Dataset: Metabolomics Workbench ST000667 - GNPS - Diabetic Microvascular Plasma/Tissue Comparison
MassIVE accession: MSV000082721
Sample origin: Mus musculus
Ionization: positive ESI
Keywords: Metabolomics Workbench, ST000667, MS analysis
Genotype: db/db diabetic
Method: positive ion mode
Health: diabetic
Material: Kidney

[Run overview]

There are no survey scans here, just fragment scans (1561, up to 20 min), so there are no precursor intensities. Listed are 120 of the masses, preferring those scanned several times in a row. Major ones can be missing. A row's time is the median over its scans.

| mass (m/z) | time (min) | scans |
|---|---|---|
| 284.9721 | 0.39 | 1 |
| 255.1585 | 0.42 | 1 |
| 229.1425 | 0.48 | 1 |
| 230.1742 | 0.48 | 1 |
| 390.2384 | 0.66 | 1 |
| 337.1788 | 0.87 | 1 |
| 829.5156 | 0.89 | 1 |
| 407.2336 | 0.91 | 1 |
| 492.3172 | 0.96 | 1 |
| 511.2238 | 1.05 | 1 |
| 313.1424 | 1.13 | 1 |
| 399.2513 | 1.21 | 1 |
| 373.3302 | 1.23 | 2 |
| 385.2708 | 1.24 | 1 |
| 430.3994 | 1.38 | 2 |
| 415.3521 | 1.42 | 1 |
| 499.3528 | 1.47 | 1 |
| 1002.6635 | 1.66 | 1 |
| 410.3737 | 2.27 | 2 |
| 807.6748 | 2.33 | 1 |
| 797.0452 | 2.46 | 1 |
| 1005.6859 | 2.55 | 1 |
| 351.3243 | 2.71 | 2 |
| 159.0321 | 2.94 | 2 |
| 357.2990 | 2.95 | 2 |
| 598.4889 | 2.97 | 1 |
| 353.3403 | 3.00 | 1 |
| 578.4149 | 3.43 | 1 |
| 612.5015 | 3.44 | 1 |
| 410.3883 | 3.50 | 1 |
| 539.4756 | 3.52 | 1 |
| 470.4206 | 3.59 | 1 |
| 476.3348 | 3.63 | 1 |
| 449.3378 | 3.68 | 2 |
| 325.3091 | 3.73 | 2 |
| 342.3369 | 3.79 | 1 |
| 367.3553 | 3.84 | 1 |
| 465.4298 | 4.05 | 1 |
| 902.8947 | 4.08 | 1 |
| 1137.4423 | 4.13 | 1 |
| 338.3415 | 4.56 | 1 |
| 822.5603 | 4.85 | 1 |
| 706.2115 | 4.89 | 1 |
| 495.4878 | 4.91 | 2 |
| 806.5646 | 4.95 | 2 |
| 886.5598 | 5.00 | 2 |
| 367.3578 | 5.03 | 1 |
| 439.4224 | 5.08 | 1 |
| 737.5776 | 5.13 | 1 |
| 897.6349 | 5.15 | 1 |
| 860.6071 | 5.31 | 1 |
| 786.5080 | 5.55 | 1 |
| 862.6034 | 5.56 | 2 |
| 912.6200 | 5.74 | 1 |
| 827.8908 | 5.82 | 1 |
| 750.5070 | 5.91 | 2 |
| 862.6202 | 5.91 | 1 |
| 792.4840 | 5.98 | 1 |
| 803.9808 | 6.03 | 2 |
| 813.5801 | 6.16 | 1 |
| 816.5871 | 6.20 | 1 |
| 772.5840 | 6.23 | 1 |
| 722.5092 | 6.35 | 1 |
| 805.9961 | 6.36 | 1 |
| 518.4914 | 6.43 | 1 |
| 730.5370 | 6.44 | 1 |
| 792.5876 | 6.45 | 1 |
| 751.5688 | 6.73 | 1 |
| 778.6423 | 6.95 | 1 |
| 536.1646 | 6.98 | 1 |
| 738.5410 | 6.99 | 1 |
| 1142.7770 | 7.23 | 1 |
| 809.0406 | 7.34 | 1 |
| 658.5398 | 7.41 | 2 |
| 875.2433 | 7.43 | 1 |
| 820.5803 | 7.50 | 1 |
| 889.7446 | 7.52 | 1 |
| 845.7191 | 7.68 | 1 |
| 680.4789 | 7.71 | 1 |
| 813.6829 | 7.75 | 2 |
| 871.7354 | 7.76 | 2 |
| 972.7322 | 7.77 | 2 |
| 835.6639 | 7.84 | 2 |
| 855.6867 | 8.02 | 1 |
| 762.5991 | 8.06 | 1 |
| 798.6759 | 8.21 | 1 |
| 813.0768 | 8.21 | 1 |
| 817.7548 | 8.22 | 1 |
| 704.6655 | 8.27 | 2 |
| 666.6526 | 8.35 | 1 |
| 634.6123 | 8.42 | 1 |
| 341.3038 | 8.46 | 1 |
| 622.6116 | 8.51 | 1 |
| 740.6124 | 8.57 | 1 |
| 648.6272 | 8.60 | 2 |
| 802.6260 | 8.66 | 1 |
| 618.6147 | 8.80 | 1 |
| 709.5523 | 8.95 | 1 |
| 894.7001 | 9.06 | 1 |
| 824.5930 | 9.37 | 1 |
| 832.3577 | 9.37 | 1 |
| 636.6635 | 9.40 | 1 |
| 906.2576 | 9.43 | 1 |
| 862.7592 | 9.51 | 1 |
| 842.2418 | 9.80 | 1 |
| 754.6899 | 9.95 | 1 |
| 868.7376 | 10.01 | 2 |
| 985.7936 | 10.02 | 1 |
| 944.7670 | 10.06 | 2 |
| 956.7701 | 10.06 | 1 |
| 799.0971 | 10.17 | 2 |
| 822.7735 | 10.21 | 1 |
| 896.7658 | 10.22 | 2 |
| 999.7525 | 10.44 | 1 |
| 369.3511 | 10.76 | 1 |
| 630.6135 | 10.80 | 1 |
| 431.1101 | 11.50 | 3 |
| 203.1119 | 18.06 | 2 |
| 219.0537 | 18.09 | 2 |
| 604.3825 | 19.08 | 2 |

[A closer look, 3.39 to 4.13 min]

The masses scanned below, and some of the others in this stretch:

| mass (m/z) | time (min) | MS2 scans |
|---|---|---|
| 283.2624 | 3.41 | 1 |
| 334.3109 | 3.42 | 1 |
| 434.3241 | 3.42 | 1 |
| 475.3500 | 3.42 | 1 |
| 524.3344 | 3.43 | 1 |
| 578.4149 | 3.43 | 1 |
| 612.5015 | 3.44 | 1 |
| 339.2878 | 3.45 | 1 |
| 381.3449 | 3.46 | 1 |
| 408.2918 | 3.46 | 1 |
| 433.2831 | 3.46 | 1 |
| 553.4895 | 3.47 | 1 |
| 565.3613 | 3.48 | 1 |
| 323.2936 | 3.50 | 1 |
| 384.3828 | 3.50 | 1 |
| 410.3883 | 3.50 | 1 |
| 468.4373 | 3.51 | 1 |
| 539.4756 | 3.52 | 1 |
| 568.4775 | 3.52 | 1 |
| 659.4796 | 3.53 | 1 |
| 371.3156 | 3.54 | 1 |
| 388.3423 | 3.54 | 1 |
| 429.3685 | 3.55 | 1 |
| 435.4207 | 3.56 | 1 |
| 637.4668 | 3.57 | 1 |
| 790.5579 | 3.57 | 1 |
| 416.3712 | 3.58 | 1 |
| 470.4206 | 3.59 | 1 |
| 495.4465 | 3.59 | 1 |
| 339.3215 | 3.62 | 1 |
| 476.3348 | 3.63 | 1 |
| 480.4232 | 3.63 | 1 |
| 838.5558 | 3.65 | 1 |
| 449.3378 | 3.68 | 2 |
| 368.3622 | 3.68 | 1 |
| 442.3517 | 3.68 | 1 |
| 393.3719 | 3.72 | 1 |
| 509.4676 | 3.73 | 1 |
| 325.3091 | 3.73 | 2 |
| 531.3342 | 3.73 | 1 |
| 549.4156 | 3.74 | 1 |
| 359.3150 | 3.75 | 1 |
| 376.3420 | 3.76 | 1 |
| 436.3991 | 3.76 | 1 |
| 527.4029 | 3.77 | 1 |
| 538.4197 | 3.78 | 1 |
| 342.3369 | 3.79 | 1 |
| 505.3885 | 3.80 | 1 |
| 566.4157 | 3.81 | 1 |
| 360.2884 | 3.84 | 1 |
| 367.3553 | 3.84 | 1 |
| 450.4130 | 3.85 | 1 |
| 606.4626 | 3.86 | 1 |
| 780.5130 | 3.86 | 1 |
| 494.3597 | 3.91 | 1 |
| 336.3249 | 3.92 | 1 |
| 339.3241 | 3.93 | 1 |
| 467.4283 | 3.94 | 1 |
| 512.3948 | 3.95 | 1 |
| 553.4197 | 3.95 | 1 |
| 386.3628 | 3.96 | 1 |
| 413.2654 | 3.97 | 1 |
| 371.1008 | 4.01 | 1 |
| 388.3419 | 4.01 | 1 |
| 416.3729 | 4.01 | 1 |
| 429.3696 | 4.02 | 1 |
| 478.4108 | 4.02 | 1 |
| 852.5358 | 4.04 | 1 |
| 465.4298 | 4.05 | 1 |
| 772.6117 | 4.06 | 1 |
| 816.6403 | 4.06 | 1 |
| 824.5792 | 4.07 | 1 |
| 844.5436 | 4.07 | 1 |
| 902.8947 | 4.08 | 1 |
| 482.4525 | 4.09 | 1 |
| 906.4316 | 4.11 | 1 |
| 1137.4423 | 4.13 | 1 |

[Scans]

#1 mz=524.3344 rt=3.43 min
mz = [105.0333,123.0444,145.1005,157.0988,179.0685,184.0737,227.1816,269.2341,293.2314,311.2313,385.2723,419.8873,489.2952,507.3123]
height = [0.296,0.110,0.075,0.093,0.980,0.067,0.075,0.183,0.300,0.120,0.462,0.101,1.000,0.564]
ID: Precursor loses NH3 to 507.3123. Formula: undetermined. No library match.

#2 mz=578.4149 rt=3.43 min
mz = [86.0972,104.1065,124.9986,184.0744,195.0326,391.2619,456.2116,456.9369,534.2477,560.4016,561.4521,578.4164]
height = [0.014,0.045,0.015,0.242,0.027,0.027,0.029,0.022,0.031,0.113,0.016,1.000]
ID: Peaks explained: 391.2619 C20H40O5P+, 184.0744 C5H15NO4P+, 104.1065 C5H14NO+, 86.0972 C5H12N+. Fragments are those of a lysophosphatidylcholine. Mass fits LPC 22:1, C30H60NO7P, as [M+H]+.

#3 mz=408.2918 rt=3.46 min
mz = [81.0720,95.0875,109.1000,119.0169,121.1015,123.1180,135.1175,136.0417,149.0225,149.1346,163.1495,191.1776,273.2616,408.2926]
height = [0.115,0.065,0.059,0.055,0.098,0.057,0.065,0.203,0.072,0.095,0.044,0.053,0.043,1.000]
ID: Assigned product ions: 136.0417 C4H10NO2S+, 135.1175 C10H15+, 121.1015 C9H13+. Ion C24H42NO2S+, likely [M+H]+ of C24H41NO2S; structure open. Confidence 0.94. Likely class: Prenol lipids.
Structure candidates for C24H41NO2S [M+H]+, most likely first:
COC(=O)C(N)CSCC=C(C)CCC=C(C)CCC=C(C)CCC=C(C)C: 33%
COC(=O)C(CS)NCC=C(C)CCC=C(C)CCC=C(C)CCC=C(C)C: 5%
COC(=O)C(N)CSC(C=C(C)CCC=C(C)C)CC=C(C)CCC=C(C)C: 3%
something else: 59%

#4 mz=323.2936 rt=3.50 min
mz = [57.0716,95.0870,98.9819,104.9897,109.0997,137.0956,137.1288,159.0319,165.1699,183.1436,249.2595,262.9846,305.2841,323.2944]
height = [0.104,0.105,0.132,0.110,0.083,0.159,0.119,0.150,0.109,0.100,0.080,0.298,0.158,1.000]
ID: Precursor loses H2O to 305.2841. Assigned ions: 305.2841 C21H37O+, 249.2595 C18H33+, 137.0956 C9H13O+. Ion formula probably C21H39O2+.

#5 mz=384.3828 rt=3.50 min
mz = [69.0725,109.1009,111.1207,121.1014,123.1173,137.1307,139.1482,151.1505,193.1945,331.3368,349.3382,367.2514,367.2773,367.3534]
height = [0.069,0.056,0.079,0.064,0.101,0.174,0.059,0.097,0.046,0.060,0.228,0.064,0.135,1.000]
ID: Ion formula probably C24H50NO2+.

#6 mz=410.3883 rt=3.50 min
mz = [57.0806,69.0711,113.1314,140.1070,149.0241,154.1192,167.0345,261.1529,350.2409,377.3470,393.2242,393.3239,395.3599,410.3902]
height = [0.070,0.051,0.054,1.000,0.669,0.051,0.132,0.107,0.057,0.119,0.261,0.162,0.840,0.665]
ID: By mass alone: 113.1314 C8H17+, 69.0711 C5H9+. Formula: undetermined. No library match.

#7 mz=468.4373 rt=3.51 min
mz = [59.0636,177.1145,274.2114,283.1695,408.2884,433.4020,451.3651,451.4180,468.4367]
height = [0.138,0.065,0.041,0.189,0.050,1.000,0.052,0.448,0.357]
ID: Precursor loses H2O + NH3 to 433.4020. Assigned product ions: 451.4180 C29H55O3+, 433.4020 C29H53O2+. Ion formula probably C29H58NO3+. Confidence 0.70.
Structure candidates for C29H54O3 [M+NH4]+, most likely first:
CCCCCCCCC=CCCCCCCCCCCCCCCC1C(=O)OC(C)C1O (in silico): 7%
something else: 93%

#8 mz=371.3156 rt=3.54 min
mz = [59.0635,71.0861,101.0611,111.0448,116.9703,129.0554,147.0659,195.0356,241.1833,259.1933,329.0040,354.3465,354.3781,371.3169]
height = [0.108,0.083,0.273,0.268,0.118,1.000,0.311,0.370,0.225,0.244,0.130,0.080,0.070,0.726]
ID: Ion C22H43O4+, likely [M+H]+ of C22H42O4; structure open. Confidence 0.98. Likely class: Fatty Acyls.

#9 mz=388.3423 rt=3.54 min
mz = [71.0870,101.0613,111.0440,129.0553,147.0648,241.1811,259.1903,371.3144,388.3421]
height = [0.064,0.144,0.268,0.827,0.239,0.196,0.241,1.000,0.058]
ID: Comes out with scan 8, and together they fit one molecule, C22H42O4, as [M+H]+ there and [M+NH4]+ here. So this ion is probably C22H46NO4+.

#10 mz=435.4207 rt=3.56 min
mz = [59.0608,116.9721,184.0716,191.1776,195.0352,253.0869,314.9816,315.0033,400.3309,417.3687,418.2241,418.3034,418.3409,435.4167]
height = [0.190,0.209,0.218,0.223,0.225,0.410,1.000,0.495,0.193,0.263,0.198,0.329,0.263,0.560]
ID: By mass alone: 59.0608 C2H7N2+. Formula: undetermined. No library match.

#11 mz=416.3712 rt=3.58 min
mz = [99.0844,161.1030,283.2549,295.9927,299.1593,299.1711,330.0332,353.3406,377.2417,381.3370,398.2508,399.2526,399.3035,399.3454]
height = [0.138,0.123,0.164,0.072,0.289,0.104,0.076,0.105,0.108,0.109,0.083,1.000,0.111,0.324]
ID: Precursor loses NH3 to 399.3454, H2O + NH3 to 381.3370. Formula: undetermined. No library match.

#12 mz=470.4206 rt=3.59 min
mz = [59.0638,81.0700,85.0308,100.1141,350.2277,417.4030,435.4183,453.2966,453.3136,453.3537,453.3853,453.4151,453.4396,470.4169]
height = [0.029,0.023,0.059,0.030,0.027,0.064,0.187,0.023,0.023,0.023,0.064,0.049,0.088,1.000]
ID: By mass alone: 81.0700 C6H9+. Formula: undetermined. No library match.

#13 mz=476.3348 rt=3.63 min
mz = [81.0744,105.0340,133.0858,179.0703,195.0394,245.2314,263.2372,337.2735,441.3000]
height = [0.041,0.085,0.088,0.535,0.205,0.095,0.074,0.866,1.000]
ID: Precursor loses H2O + NH3 to 441.3000. Peaks explained: 441.3000 C28H41O4+, 337.2735 C21H37O3+, 179.0703 C10H11O3+. Ion C28H46NO5+, likely [M+NH4]+ of C28H42O5; structure open. Confidence 0.87.
Structure candidates for C28H42O5 [M+NH4]+, most likely first:
CCCCCC=CCC=CCCCCCCCC(=O)OC(CO)COC(=O)c1ccccc1: 45%
CCCCCC=CCC=CCCCCCCCC(=O)OCC(CO)OC(=O)c1ccccc1 (in silico): 3%
something else: 52%

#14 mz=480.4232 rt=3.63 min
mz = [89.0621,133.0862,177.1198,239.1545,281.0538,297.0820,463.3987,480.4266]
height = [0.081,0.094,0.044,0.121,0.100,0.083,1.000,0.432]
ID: Precursor loses NH3 to 463.3987. [M+NH4]+ of C26H54O6; a weak lead is 2-[2-[2-[2-(2-hexadecoxyethoxy)ethoxy]ethoxy]ethoxy]ethanol, CCCCCCCCCCCCCCCCOCCOCCOCCOCCOCCO or something close to it. Confidence 0.54. Likely class: Organooxygen compounds.

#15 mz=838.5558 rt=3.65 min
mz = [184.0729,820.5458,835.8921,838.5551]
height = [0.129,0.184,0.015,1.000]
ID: Precursor loses H2O to 820.5458. Peaks explained: 820.5458 C46H79NO9P+, 184.0729 C5H15NO4P+. Ion C46H81NO10P+, likely [M+H]+ of C46H80NO10P; structure open. Confidence 0.78. Likely class: Glycerophospholipids.

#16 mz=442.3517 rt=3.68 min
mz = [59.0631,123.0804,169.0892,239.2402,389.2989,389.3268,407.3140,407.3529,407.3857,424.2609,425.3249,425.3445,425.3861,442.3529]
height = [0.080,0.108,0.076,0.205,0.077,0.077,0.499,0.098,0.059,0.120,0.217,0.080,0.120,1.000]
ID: Precursor loses NH3 to 425.3249, H2O + NH3 to 407.3140. Fragment formulas: 425.3249 C25H45O5+, 407.3140 C25H43O4+, 389.3268 C22H45O5+, 123.0804 C8H11O+. Ion formula probably C25H48NO5+.

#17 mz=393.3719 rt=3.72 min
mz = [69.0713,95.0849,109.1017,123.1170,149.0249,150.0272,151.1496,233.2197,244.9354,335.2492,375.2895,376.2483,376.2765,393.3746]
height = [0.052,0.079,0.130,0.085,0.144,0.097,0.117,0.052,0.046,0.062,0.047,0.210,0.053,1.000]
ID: Assigned product ions: 151.1496 C11H19+, 123.1170 C9H15+, 109.1017 C8H13+. Ion formula probably C26H49O2+.

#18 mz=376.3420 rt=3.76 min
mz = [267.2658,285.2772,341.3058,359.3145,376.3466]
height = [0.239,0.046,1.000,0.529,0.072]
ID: Peaks explained: 359.3145 C21H43O4+, 341.3058 C21H41O3+, 285.2772 C18H37O2+. Ion C21H46NO4+, likely [M+NH4]+ of C21H42O4; structure open. Confidence 1.00. Likely class: Glycerolipids.

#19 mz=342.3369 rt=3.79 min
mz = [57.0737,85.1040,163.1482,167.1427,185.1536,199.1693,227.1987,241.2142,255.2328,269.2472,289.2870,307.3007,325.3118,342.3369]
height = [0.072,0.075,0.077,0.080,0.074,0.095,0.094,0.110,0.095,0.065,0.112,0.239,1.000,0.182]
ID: Fragments: 325.3118 C21H41O2+, 307.3007 C21H39O+, 255.2328 C16H31O2+. The ion is C21H44NO2+. Confidence 0.99.
Structure candidates for C21H40O2 [M+NH4]+, most likely first:
10-[(1R,2S)-2-octylcyclopropyl]decanoic acid, CCCCCCCCC1CC1CCCCCCCCCC(=O)O: 10%
something else: 90%

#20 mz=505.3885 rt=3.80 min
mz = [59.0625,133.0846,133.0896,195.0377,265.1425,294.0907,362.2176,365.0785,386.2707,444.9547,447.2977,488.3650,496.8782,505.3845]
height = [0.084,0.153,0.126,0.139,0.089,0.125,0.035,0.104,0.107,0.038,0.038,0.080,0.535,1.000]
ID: Precursor loses NH3 to 488.3650. Formula: undetermined. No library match.

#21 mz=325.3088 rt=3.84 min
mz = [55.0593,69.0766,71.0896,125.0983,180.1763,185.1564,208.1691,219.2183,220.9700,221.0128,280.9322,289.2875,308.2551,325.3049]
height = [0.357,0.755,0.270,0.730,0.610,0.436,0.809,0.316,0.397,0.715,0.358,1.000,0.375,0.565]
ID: Precursor loses 2 H2O to 289.2875. Formula: undetermined. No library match.

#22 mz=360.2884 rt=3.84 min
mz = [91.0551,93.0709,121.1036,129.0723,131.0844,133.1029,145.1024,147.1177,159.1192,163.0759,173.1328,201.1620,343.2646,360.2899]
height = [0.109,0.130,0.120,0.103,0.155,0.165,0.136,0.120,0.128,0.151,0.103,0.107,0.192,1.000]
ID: Fragments: 343.2646 C23H35O2+, 163.0759 C10H11O2+. The ion is C23H38NO2+. Confidence 0.97.

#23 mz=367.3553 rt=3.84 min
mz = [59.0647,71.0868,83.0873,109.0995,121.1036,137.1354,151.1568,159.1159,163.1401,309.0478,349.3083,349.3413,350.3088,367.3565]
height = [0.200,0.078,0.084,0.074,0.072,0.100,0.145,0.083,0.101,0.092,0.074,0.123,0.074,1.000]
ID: Ion formula probably C24H47O2+.

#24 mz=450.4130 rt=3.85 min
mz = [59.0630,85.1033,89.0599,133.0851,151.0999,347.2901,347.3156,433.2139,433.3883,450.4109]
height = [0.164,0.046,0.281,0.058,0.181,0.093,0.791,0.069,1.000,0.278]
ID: Precursor loses NH3 to 433.3883. By mass alone: 89.0599 C4H9O2+. Often a marker: 89.0599 (polyethylene glycol unit); isomers are possible. Formula: undetermined. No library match.

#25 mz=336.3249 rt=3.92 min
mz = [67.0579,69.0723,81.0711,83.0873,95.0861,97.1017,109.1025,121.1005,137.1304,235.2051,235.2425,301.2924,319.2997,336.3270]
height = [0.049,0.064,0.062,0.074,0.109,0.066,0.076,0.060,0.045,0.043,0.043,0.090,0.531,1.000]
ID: Fragments: 319.2997 C22H39O+, 109.1025 C8H13+, 95.0861 C7H11+. The ion is C22H42NO+. Confidence 0.96.

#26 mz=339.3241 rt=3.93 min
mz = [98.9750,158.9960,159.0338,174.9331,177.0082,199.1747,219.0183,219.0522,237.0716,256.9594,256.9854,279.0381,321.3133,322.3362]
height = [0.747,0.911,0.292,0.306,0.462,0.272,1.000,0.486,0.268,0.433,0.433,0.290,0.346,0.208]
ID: Precursor loses H2O to 321.3133. Formula: undetermined. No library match.

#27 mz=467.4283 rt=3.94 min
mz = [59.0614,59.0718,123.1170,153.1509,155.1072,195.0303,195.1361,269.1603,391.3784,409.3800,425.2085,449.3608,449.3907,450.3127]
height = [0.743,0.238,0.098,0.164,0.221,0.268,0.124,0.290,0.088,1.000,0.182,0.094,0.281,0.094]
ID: By mass alone: 123.1170 C9H15+, 59.0614 C2H7N2+. Formula: undetermined. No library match.

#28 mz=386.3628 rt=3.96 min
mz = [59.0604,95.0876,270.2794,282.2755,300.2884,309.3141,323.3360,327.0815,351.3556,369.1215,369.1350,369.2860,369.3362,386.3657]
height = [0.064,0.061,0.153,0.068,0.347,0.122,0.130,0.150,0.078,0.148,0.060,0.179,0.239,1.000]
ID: Precursor loses NH3 to 369.3362. Fragments: 369.3362 C23H45O3+, 300.2884 C18H38NO2+, 270.2794 C17H36NO+. Ion formula probably C23H48NO3+.

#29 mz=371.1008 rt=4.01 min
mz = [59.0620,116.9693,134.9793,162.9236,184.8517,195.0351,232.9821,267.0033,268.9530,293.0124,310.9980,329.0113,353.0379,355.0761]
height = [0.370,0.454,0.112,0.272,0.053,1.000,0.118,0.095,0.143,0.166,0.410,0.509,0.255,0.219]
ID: Likely siloxane background ion. This scan alone may not settle the call. Confidence 0.93.

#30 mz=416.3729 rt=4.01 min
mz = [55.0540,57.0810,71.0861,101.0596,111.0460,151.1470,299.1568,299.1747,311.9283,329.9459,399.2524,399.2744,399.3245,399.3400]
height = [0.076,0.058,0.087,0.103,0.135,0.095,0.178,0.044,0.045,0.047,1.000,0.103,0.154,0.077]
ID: By mass alone: 71.0861 C5H11+, 55.0540 C4H7+. Formula: undetermined. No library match.

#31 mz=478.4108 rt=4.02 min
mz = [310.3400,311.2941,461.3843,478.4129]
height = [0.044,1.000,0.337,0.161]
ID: Precursor loses NH3 to 461.3843. Formula: undetermined. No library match.

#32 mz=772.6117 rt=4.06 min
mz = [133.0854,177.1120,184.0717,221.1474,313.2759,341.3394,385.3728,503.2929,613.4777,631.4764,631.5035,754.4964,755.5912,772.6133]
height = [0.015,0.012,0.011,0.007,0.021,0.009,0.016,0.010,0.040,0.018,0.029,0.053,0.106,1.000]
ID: Precursor loses NH3 to 755.5912. Formula: undetermined. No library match.

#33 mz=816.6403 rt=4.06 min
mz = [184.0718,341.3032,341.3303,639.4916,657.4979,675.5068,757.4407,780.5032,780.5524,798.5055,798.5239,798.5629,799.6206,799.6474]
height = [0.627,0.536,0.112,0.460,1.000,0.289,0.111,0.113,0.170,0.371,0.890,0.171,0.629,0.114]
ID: Precursor loses NH3 to 799.6206. Formula: undetermined. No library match.

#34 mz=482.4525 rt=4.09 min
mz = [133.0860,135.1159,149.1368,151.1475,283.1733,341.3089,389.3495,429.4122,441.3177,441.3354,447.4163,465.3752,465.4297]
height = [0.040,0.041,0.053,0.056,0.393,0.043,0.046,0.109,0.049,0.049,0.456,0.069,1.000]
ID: Precursor loses NH3 to 465.4297, H2O + NH3 to 447.4163. Formula: undetermined. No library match.

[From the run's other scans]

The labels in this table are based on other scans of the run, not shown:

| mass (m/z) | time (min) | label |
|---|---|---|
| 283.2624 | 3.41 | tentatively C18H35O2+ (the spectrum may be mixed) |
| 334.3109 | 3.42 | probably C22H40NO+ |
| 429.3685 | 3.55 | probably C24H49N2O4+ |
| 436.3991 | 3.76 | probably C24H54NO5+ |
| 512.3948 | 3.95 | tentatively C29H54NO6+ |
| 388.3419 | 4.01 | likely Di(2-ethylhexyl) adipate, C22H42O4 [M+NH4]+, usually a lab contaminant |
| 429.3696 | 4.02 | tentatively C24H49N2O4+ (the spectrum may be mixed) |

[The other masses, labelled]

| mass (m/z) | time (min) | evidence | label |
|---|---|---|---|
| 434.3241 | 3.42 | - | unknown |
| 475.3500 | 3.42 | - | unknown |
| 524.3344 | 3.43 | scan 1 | unknown |
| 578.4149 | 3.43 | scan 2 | LPC 22:1, C30H60NO7P [M+H]+ |
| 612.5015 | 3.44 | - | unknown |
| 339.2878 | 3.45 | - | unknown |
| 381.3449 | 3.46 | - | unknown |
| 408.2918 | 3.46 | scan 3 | probably C24H41NO2S [M+H]+ |
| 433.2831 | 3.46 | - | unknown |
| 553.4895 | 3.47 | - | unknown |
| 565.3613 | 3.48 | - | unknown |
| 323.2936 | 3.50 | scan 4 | tentatively C21H39O2+ |
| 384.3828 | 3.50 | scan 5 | tentatively C24H50NO2+ |
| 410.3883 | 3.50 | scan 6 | unknown |
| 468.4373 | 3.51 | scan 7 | tentatively C29H58NO3+ |
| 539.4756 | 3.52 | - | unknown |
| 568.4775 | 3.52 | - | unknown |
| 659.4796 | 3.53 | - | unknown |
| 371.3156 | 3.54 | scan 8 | probably C22H42O4 [M+H]+ |
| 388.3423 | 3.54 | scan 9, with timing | probably [M+NH4]+ of the molecule that gives 371.3156 (C22H42O4) |
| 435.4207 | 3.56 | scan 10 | unknown |
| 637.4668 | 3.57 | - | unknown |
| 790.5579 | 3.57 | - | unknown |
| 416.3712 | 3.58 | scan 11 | unknown |
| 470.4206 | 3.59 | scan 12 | unknown |
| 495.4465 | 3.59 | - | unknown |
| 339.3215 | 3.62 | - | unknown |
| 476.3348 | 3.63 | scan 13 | probably C28H42O5 [M+NH4]+ |
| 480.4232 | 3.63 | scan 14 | tentatively 2-[2-[2-[2-(2-hexadecoxyethoxy)ethoxy]ethoxy]ethoxy]ethanol or an isomer, C26H54O6 [M+NH4]+, usually a lab contaminant |
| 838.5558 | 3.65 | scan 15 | probably C46H80NO10P [M+H]+ |
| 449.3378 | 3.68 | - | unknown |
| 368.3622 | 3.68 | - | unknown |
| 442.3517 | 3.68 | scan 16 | tentatively C25H48NO5+ |
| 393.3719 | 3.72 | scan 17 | tentatively C26H49O2+ |
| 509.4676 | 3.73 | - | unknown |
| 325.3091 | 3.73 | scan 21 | unknown |
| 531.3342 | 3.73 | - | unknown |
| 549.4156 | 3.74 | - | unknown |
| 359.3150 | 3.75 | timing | probably [M+H]+ of the molecule that gives 376.3420 (C21H42O4) |
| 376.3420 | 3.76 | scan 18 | probably C21H42O4 [M+NH4]+ |
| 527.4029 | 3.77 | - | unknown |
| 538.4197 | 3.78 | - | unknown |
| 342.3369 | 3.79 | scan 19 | C21H44NO2+ |
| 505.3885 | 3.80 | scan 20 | unknown |
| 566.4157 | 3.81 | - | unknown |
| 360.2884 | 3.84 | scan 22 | C23H38NO2+ |
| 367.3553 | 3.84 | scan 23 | tentatively C24H47O2+ |
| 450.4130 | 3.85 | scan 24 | unknown |
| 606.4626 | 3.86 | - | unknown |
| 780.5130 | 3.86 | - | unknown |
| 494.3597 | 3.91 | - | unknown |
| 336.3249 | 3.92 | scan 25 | C22H42NO+ |
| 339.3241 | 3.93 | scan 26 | unknown |
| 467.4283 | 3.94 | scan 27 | unknown |
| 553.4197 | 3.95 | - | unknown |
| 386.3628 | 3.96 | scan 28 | tentatively C23H48NO3+ |
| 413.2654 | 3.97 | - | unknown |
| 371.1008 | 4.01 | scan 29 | probably a siloxane background ion |
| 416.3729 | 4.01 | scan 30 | unknown |
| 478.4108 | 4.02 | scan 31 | unknown |
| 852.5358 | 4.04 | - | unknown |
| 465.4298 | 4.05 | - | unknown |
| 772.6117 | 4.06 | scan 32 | unknown |
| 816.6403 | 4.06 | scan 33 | unknown |
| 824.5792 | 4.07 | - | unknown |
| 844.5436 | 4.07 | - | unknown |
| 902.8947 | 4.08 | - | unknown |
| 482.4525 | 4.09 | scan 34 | unknown |
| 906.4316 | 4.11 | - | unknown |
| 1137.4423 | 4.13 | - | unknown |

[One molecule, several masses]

- At 3.54 min, 2 masses probably come from one molecule, C22H42O4: 371.3156 [M+H]+ and 388.3423 [M+NH4]+.
- At 3.76 min, 2 masses probably come from one molecule, C21H42O4: 376.3420 [M+NH4]+ and 359.3150 [M+H]+.